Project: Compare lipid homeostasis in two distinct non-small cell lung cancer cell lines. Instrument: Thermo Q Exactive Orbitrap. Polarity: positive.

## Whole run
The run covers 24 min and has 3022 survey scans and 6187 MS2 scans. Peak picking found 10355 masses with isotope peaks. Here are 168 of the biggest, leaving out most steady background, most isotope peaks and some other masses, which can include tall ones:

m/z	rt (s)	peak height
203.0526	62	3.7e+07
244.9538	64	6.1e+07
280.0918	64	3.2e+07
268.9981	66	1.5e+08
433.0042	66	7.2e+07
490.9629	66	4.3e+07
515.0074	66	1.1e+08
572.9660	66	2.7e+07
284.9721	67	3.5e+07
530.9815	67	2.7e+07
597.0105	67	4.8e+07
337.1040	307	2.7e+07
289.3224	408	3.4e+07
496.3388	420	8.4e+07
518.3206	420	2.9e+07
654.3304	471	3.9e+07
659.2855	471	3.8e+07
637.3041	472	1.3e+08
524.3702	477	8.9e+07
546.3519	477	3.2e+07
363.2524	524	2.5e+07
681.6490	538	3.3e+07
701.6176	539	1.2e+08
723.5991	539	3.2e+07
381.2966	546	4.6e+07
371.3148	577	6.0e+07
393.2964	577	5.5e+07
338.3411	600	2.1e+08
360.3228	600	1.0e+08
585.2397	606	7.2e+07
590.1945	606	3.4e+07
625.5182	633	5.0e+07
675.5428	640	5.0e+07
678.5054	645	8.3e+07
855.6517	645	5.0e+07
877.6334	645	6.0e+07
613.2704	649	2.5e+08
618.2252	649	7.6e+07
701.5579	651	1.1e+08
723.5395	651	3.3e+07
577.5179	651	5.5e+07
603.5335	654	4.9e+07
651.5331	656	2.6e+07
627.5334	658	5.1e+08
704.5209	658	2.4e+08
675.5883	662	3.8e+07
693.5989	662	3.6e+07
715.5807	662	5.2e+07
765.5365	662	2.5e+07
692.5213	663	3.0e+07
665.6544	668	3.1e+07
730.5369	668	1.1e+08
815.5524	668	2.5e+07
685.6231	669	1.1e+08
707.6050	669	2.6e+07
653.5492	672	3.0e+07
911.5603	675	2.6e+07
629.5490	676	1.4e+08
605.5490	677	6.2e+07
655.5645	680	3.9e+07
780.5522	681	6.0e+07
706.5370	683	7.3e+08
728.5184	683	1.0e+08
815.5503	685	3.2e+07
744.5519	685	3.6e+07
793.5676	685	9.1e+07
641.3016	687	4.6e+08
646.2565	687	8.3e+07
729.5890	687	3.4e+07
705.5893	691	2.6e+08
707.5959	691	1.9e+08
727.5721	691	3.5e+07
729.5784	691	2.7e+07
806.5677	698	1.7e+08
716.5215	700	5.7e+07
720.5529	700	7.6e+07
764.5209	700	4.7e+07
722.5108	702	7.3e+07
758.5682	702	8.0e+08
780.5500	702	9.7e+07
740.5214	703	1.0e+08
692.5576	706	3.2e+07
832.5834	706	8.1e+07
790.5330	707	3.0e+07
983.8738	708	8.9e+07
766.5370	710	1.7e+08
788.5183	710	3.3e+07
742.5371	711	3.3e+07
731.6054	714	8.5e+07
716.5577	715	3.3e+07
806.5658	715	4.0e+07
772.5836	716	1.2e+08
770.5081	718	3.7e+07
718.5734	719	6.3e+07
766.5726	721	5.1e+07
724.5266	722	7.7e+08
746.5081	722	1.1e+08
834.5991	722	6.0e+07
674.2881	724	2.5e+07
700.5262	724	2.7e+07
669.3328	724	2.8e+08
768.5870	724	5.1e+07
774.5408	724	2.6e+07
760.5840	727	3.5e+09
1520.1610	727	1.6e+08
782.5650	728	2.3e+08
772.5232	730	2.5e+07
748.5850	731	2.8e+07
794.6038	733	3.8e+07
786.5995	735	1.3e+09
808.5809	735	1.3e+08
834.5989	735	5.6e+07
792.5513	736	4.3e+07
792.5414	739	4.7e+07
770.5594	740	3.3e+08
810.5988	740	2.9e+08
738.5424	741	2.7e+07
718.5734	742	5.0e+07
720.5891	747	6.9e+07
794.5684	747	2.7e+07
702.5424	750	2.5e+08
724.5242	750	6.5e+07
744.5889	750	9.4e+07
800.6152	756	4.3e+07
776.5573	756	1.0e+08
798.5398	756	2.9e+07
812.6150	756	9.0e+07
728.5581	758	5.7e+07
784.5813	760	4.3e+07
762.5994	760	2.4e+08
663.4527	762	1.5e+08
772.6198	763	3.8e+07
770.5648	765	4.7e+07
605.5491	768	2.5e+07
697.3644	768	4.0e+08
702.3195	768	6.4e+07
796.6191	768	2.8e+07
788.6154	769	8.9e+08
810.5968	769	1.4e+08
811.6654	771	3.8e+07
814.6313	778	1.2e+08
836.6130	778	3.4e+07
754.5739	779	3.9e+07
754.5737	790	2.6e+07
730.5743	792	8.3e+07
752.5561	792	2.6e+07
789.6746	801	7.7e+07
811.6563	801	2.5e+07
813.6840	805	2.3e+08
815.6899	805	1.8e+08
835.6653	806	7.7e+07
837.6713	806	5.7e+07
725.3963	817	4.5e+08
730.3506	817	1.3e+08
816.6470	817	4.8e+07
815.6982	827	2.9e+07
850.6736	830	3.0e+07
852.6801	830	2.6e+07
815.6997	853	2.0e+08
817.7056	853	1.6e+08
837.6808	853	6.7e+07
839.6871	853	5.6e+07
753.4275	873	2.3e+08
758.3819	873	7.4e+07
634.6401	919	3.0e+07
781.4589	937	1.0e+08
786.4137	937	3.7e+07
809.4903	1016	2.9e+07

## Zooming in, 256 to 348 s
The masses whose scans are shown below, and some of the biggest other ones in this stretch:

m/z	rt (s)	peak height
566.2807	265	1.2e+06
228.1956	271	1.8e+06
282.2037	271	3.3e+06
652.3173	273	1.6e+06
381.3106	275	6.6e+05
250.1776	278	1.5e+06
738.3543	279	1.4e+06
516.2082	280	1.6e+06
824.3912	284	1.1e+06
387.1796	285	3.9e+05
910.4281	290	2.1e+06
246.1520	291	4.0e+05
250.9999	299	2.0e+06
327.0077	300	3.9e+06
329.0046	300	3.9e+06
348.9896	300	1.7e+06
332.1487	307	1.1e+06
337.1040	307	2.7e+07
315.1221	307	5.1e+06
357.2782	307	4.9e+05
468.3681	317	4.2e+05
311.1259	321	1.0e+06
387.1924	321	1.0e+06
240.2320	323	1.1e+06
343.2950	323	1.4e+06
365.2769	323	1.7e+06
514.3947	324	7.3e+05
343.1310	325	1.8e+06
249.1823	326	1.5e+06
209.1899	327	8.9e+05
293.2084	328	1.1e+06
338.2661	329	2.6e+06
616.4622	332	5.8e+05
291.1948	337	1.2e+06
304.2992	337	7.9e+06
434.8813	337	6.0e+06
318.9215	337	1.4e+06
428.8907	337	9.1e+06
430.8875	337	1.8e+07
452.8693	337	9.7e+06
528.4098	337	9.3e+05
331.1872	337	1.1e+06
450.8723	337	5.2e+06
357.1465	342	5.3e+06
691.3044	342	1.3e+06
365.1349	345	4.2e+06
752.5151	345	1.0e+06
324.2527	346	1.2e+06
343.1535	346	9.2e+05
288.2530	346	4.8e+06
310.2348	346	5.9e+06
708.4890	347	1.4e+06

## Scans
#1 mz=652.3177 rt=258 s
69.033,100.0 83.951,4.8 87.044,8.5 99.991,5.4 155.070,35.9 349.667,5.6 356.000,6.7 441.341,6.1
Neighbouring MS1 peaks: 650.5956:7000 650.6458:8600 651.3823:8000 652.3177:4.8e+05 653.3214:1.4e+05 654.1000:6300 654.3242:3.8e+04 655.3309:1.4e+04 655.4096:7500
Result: C29H50NO15+; most likely C29H46O15 as [M+NH4]+. No structure assigned. Likely class: Carboxylic acids and derivatives.
Chance of each structure for C29H46O15 [M+NH4]+:
  17% COC(=O)CC(C)OC(=O)CC(C)OC(=O)CC(C)OC(=O)CC(C)OC(=O)CC(C)OC(=O)CC(C)OC(=O)CC(C)O (in silico)
  83% not listed
Peak formulas, by exact mass:
  69.033: C4H5O+
  87.044: C4H7O2+
  155.070: C8H11O3+

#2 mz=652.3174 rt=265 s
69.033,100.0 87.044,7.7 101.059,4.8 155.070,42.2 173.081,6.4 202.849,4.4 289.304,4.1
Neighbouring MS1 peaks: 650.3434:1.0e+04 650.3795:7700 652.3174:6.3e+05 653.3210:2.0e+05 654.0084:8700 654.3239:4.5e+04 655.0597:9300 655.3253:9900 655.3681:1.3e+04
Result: C29H50NO15+; most likely C29H46O15 as [M+NH4]+. No structure assigned. Likely class: Carboxylic acids and derivatives.
Chance of each structure for C29H46O15 [M+NH4]+:
  17% COC(=O)CC(C)OC(=O)CC(C)OC(=O)CC(C)OC(=O)CC(C)OC(=O)CC(C)OC(=O)CC(C)OC(=O)CC(C)O (in silico)
  83% not listed
Peak formulas, by exact mass:
  69.033: C4H5O+
  87.044: C4H7O2+
  101.059: C5H9O2+
  155.070: C8H11O3+
  173.081: C8H13O4+

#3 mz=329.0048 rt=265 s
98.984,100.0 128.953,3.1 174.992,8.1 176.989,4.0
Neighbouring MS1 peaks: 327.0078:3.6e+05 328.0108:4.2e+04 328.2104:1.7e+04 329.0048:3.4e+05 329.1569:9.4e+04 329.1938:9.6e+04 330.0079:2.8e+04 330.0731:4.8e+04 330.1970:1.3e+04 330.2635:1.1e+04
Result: Best ion formula, uncertain: C9H19Cl3O4P+. What was isolated is the M+2 isotope of that ion.

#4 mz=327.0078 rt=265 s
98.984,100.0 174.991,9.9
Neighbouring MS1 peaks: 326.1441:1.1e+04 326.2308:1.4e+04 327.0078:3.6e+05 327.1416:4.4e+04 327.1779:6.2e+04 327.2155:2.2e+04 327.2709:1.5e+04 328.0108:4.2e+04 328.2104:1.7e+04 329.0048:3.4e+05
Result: Best ion formula, uncertain: C9H19Cl3O4P+. Likely class: Organic phosphoric acids and derivatives.

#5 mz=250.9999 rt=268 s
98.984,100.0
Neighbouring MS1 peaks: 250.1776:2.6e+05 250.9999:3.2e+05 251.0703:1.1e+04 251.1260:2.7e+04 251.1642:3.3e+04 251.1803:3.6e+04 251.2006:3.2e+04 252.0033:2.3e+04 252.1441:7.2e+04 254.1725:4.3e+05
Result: [M+H]+ of C6H13Cl2O4P; best candidate, uncertain: Bis-(1-chloro-2-propyl) phosphate, CC(CCl)OP(=O)(O)OC(C)CCl. Likely class: Organic phosphoric acids and derivatives.
Chance of each structure for C6H13Cl2O4P [M+H]+:
  51% Bis-(1-chloro-2-propyl) phosphate, CC(CCl)OP(=O)(O)OC(C)CCl
  49% not listed

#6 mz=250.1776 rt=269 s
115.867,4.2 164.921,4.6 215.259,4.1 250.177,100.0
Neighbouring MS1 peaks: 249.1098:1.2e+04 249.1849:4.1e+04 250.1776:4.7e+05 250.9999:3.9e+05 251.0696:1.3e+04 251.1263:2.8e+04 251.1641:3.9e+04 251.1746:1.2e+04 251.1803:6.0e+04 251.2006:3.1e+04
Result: Composition C13H25NNaO2+; not identified further. Another ion of the same compound would help confirm this.

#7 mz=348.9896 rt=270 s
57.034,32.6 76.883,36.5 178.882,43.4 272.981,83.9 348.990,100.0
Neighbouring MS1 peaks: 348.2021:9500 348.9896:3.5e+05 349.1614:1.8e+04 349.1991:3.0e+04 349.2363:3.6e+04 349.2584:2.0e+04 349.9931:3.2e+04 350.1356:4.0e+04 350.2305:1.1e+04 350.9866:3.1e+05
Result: Best ion formula, uncertain: C9H18Cl3NaO4P+. Another ion of the same compound would help confirm this.
Peak formulas, by exact mass:
  57.034: C3H5O+
  348.990: C9H18Cl3NaO4P+ (precursor)

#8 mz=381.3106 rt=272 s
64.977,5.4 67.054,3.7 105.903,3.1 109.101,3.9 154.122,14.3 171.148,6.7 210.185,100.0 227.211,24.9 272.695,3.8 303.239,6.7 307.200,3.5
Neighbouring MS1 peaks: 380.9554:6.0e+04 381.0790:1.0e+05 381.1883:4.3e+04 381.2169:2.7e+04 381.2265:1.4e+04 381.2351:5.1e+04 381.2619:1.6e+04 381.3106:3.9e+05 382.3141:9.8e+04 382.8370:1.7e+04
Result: C22H41N2O3+; most likely C22H40N2O3 as [M+H]+. No structure assigned.
Peak formulas, by exact mass:
  154.122: C9H16NO+
  171.148: C9H19N2O+
  210.185: C13H24NO+
  227.211: C13H27N2O+

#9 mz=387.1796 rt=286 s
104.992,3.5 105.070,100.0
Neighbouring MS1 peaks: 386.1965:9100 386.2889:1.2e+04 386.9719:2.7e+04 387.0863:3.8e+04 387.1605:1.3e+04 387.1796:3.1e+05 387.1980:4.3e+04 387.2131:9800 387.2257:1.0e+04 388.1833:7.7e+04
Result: [M+H]+ of C22H26O6; best candidate, uncertain: Cc1ccc(C2OC3COC(c4ccc(C)cc4)OC3C(C(O)CO)O2)cc1.
Chance of each structure for C22H26O6 [M+H]+:
  57% Cc1ccc(C2OC3COC(c4ccc(C)cc4)OC3C(C(O)CO)O2)cc1
  43% not listed
Peak formulas, by exact mass:
  105.070: C8H9+

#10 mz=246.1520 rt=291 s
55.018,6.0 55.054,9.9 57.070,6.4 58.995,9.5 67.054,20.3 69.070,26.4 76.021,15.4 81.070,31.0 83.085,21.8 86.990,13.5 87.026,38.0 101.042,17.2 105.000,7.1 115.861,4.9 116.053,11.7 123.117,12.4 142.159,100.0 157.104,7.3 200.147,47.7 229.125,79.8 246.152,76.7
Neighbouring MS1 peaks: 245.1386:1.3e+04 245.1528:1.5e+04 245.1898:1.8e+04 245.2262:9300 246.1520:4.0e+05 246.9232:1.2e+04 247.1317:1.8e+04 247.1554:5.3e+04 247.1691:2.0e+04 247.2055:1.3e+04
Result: Likely 2-octyl-1,3-thiazolidine-4-carboxylic acid, CCCCCCCCC1NC(C(=O)O)CS1 (C12H23NO2S, [M+H]+). Likely class: Carboxylic acids and derivatives.
Chance of each structure for C12H23NO2S [M+H]+:
  70% 2-octyl-1,3-thiazolidine-4-carboxylic acid, CCCCCCCCC1NC(C(=O)O)CS1
  30% not listed
Peak formulas, by exact mass:
  55.018: C3H3O+
  55.054: C4H7+
  57.070: C4H9+ (*CCCC)
  58.995: C2H3S+
  67.054: C5H7+
  69.070: C5H9+
  76.021: C2H6NS+
  81.070: C6H9+
  83.085: C6H11+
  86.990: C3H3OS+
  87.026: C4H7S+
  101.042: C5H9S+
  105.000: C3H5O2S+
  116.053: C5H10NS+
  123.117: C9H15+
  142.159: C9H20N+
  157.104: C9H17S+ (loss of C3H7NO2)
  200.147: C11H22NS+ (loss of CH2O2)
  229.125: C12H21O2S+ (loss of NH3)
  246.152: C12H24NO2S+ (precursor)

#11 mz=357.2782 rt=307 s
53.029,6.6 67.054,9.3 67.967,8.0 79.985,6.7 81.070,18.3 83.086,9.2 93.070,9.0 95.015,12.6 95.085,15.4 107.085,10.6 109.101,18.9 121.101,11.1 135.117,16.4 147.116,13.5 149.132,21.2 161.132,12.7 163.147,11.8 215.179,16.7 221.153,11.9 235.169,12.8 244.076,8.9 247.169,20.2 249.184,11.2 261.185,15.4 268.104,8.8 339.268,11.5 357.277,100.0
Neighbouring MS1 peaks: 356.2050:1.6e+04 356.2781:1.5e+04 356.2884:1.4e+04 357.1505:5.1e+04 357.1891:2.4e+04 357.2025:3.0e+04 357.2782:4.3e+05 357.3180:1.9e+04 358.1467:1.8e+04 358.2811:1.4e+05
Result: Composition C24H37O2+; not identified further. Likely class: Steroids and steroid derivatives.
Peak formulas, by exact mass:
  67.054: C5H7+
  81.070: C6H9+
  83.086: C6H11+
  93.070: C7H9+
  95.085: C7H11+
  107.085: C8H11+
  109.101: C8H13+
  121.101: C9H13+
  135.117: C10H15+
  147.116: C11H15+
  149.132: C11H17+
  161.132: C12H17+
  163.147: C12H19+
  215.179: C16H23+
  221.153: C14H21O2+
  235.169: C15H23O2+
  247.169: C16H23O2+
  249.184: C16H25O2+
  261.185: C17H25O2+ (loss of C7H12)
  339.268: C24H35O+ (loss of H2O)
  357.277: C24H37O2+ (precursor)

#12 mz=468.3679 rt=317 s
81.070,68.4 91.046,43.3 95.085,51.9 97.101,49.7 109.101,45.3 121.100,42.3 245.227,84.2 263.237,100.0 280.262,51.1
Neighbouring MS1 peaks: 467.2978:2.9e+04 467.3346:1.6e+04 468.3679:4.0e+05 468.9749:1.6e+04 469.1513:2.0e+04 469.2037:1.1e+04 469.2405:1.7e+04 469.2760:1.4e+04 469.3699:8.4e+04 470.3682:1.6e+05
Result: Best ion formula, uncertain: C27H50NO5+.
Peak formulas, by exact mass:
  81.070: C6H9+
  95.085: C7H11+
  97.101: C7H13+
  109.101: C8H13+
  121.100: C9H13+
  245.227: C18H29+
  263.237: C18H31O+
  280.262: C18H34NO+

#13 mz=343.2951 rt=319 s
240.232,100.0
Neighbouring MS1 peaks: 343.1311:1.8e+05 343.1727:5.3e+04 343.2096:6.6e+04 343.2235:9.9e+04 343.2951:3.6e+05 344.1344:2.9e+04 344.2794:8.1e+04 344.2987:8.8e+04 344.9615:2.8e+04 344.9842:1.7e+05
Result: Composition C19H39N2O3+; not identified further. Likely class: Carboxylic acids and derivatives.
Peak formulas, by exact mass:
  240.232: C15H30NO+

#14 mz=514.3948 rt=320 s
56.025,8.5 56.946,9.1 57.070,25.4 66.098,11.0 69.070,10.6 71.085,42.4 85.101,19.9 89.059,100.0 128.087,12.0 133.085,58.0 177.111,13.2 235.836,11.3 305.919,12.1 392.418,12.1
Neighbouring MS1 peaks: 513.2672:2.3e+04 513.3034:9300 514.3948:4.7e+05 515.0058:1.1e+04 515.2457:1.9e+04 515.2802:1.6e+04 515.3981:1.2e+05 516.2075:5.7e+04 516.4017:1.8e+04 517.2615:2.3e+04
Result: C25H56NO9+; most likely C25H52O9 as [M+NH4]+. No structure assigned. Likely class: Organooxygen compounds.
Chance of each structure for C25H52O9 [M+NH4]+:
  46% CCCCCCCCCOCCOCCOCCOCCOCCOCCOCCOCCO
  3% CC(C)CCCCCCOCCOCCOCCOCCOCCOCCOCCOCCO (in silico)
  51% not listed
Peak formulas, by exact mass:
  57.070: C4H9+
  69.070: C5H9+
  71.085: C5H11+
  85.101: C6H13+
  89.059: C4H9O2+
  133.085: C6H13O3+

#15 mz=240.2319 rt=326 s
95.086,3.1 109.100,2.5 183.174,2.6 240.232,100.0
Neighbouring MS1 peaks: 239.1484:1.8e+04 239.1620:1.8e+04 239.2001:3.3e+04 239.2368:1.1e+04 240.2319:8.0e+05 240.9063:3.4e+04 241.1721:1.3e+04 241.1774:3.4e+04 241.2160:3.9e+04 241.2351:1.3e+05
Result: Composition C15H30NO+; not identified further.
Peak formulas, by exact mass:
  95.086: C7H11+
  109.100: C8H13+
  183.174: C12H23O+ (loss of C3H7N)
  240.232: C15H30NO+ (precursor)

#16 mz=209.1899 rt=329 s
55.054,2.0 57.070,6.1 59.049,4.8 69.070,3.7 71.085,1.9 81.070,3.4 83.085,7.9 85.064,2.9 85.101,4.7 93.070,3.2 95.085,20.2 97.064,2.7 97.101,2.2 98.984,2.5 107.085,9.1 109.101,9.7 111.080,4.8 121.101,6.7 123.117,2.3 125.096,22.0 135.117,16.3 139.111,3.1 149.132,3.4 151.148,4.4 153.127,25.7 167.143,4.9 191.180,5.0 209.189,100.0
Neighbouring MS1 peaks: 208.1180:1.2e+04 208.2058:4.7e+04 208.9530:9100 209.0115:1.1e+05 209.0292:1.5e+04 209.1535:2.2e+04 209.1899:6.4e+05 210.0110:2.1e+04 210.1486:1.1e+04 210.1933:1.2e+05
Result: Composition C14H25O+; not identified further.
Peak formulas, by exact mass:
  55.054: C4H7+
  57.070: C4H9+
  59.049: C3H7O+
  69.070: C5H9+
  71.085: C5H11+
  81.070: C6H9+
  83.085: C6H11+
  85.064: C5H9O+
  85.101: C6H13+
  93.070: C7H9+
  95.085: C7H11+
  97.064: C6H9O+
  97.101: C7H13+
  107.085: C8H11+
  109.101: C8H13+
  111.080: C7H11O+ (loss of C7H14)
  121.101: C9H13+ (loss of C5H12O)
  123.117: C9H15+ (loss of C5H10O)
  125.096: C8H13O+ (loss of C6H12)
  135.117: C10H15+ (loss of C4H10O)
  139.111: C9H15O+ (loss of C5H10)
  149.132: C11H17+ (loss of C3H8O)
  151.148: C11H19+ (loss of C3H6O)
  153.127: C10H17O+ (loss of C4H8)
  167.143: C11H19O+ (loss of C3H6)
  191.180: C14H23+ (loss of H2O)
  209.189: C14H25O+ (precursor)

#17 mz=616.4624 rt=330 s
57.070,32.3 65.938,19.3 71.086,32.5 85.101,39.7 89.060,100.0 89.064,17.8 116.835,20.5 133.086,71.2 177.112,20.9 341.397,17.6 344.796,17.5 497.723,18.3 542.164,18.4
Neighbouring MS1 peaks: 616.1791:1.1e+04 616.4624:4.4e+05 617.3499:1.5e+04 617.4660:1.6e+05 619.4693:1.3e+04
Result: C30H66NO11+; most likely C30H62O11 as [M+NH4]+. No structure assigned. Likely class: Organooxygen compounds.
Chance of each structure for C30H62O11 [M+NH4]+:
  48% CCCCCCCCCCOCCOCCOCCOCCOCCOCCOCCOCCOCCOCCO
  3% CC(C)CCCCCCCOCCOCCOCCOCCOCCOCCOCCOCCOCCOCCO (in silico)
  49% not listed
Peak formulas, by exact mass:
  57.070: C4H9+
  71.086: C5H11+
  85.101: C6H13+
  89.060: C4H9O2+
  133.086: C6H13O3+
  177.112: C8H17O4+

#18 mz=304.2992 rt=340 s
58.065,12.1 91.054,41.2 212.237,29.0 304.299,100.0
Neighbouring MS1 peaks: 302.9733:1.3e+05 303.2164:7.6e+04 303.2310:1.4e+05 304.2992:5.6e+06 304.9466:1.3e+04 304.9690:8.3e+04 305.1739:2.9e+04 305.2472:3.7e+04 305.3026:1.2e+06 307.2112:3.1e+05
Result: [M]+ of C21H38N: Benzododecinium, CCCCCCCCCCCC[N+](C)(C)Cc1ccccc1, or an isomer much like it. Likely class: Benzene and substituted derivatives.
Peak formulas, by exact mass:
  58.065: C3H8N+
  91.054: C7H7+
  212.237: C14H30N+ (loss of C7H8)
  304.299: C21H38N+ (precursor)

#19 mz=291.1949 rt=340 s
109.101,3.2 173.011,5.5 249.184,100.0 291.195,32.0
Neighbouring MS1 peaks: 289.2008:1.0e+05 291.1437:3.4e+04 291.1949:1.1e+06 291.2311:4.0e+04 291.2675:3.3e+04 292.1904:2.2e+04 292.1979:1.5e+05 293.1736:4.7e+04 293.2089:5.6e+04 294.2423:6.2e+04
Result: Composition C18H27O3+; not identified further.
Peak formulas, by exact mass:
  249.184: C16H25O2+ (loss of C2H2O)
  291.195: C18H27O3+ (precursor)

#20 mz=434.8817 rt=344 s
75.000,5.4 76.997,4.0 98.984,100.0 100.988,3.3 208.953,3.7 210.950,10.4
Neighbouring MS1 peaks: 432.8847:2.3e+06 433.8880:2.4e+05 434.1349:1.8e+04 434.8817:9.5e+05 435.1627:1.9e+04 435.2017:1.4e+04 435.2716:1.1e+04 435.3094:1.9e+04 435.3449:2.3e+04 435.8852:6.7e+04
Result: Likely inorganic or metal-containing ion.

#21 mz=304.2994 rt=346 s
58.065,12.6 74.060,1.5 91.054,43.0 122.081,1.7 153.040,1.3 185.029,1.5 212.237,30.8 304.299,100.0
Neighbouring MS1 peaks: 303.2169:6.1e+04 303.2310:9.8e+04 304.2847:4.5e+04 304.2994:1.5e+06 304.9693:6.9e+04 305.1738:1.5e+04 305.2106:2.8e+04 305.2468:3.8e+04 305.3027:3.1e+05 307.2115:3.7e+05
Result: [M]+ of C21H38N; a weak lead is Benzododecinium, CCCCCCCCCCCC[N+](C)(C)Cc1ccccc1 or something close to it. This spectrum alone may not be enough to confirm it.
Peak formulas, by exact mass:
  58.065: C3H8N+
  91.054: C7H7+
  212.237: C14H30N+ (loss of C7H8)
  304.299: C21H38N+ (precursor)

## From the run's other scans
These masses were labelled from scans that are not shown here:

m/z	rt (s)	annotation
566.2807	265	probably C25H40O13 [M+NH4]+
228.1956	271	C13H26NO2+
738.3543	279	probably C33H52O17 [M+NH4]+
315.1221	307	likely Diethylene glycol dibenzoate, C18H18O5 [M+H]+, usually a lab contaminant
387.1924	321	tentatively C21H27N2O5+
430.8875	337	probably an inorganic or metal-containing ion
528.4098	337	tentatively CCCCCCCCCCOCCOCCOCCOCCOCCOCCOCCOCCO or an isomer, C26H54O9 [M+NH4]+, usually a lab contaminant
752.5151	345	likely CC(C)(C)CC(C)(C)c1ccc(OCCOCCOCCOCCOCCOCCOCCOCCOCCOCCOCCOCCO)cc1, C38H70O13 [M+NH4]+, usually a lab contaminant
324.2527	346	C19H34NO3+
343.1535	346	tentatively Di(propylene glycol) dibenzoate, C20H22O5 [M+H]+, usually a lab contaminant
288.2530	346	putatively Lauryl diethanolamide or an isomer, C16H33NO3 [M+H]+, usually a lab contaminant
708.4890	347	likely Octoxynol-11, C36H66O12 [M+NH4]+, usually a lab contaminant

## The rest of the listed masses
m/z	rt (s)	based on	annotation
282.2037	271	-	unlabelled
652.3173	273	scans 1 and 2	probably C29H46O15 [M+NH4]+
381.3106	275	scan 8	probably C22H40N2O3 [M+H]+
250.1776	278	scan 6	probably C13H25NNaO2+
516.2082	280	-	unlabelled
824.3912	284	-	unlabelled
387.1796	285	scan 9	tentatively Cc1ccc(C2OC3COC(c4ccc(C)cc4)OC3C(C(O)CO)O2)cc1, C22H26O6 [M+H]+
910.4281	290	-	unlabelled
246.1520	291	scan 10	likely 2-octyl-1,3-thiazolidine-4-carboxylic acid, C12H23NO2S [M+H]+
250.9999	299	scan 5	tentatively Bis-(1-chloro-2-propyl) phosphate, C6H13Cl2O4P [M+H]+, usually a lab contaminant
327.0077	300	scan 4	tentatively C9H19Cl3O4P+
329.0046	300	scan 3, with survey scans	probably an isotope peak of 327.0077
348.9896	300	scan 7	tentatively C9H18Cl3NaO4P+
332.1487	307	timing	probably [M+NH4]+ of the molecule that gives 315.1221 (likely Diethylene glycol dibenzoate), usually a lab contaminant
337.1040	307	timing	probably [M+Na]+ of the molecule that gives 315.1221 (likely Diethylene glycol dibenzoate), usually a lab contaminant
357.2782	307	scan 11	C24H37O2+
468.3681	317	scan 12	tentatively C27H50NO5+
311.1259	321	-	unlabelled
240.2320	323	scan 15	C15H30NO+
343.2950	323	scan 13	C19H39N2O3+
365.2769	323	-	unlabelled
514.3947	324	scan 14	probably C25H52O9 [M+NH4]+
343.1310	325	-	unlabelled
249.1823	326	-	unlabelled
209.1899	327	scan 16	C14H25O+
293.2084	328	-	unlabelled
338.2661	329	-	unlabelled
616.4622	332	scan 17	probably C30H62O11 [M+NH4]+
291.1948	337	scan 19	C18H27O3+
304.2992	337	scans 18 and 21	Benzododecinium or an isomer, C21H38N [M]+, usually a lab contaminant
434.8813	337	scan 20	probably an inorganic or metal-containing ion
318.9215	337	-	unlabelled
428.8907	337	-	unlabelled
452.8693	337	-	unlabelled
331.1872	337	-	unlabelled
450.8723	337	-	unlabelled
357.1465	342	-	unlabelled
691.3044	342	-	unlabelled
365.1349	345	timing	probably [M+Na]+ of the molecule that gives 343.1535 (tentatively Di(propylene glycol) dibenzoate), usually a lab contaminant
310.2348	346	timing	probably [M+Na]+ of the molecule that gives 288.2530 (putatively Lauryl diethanolamide or an isomer), usually a lab contaminant

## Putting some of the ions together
- At 307 s, 3 masses probably come from one molecule, likely Diethylene glycol dibenzoate (C18H18O5), usually a lab contaminant: 315.1221 [M+H]+, 337.1040 [M+Na]+ and 332.1487 [M+NH4]+.
- At 346 s, 2 masses probably come from one molecule, tentatively Di(propylene glycol) dibenzoate (C20H22O5), usually a lab contaminant: 343.1535 [M+H]+ and 365.1349 [M+Na]+.
- At 346 s, 2 masses probably come from one molecule, putatively Lauryl diethanolamide or an isomer (C16H33NO3), usually a lab contaminant: 288.2530 [M+H]+ and 310.2348 [M+Na]+.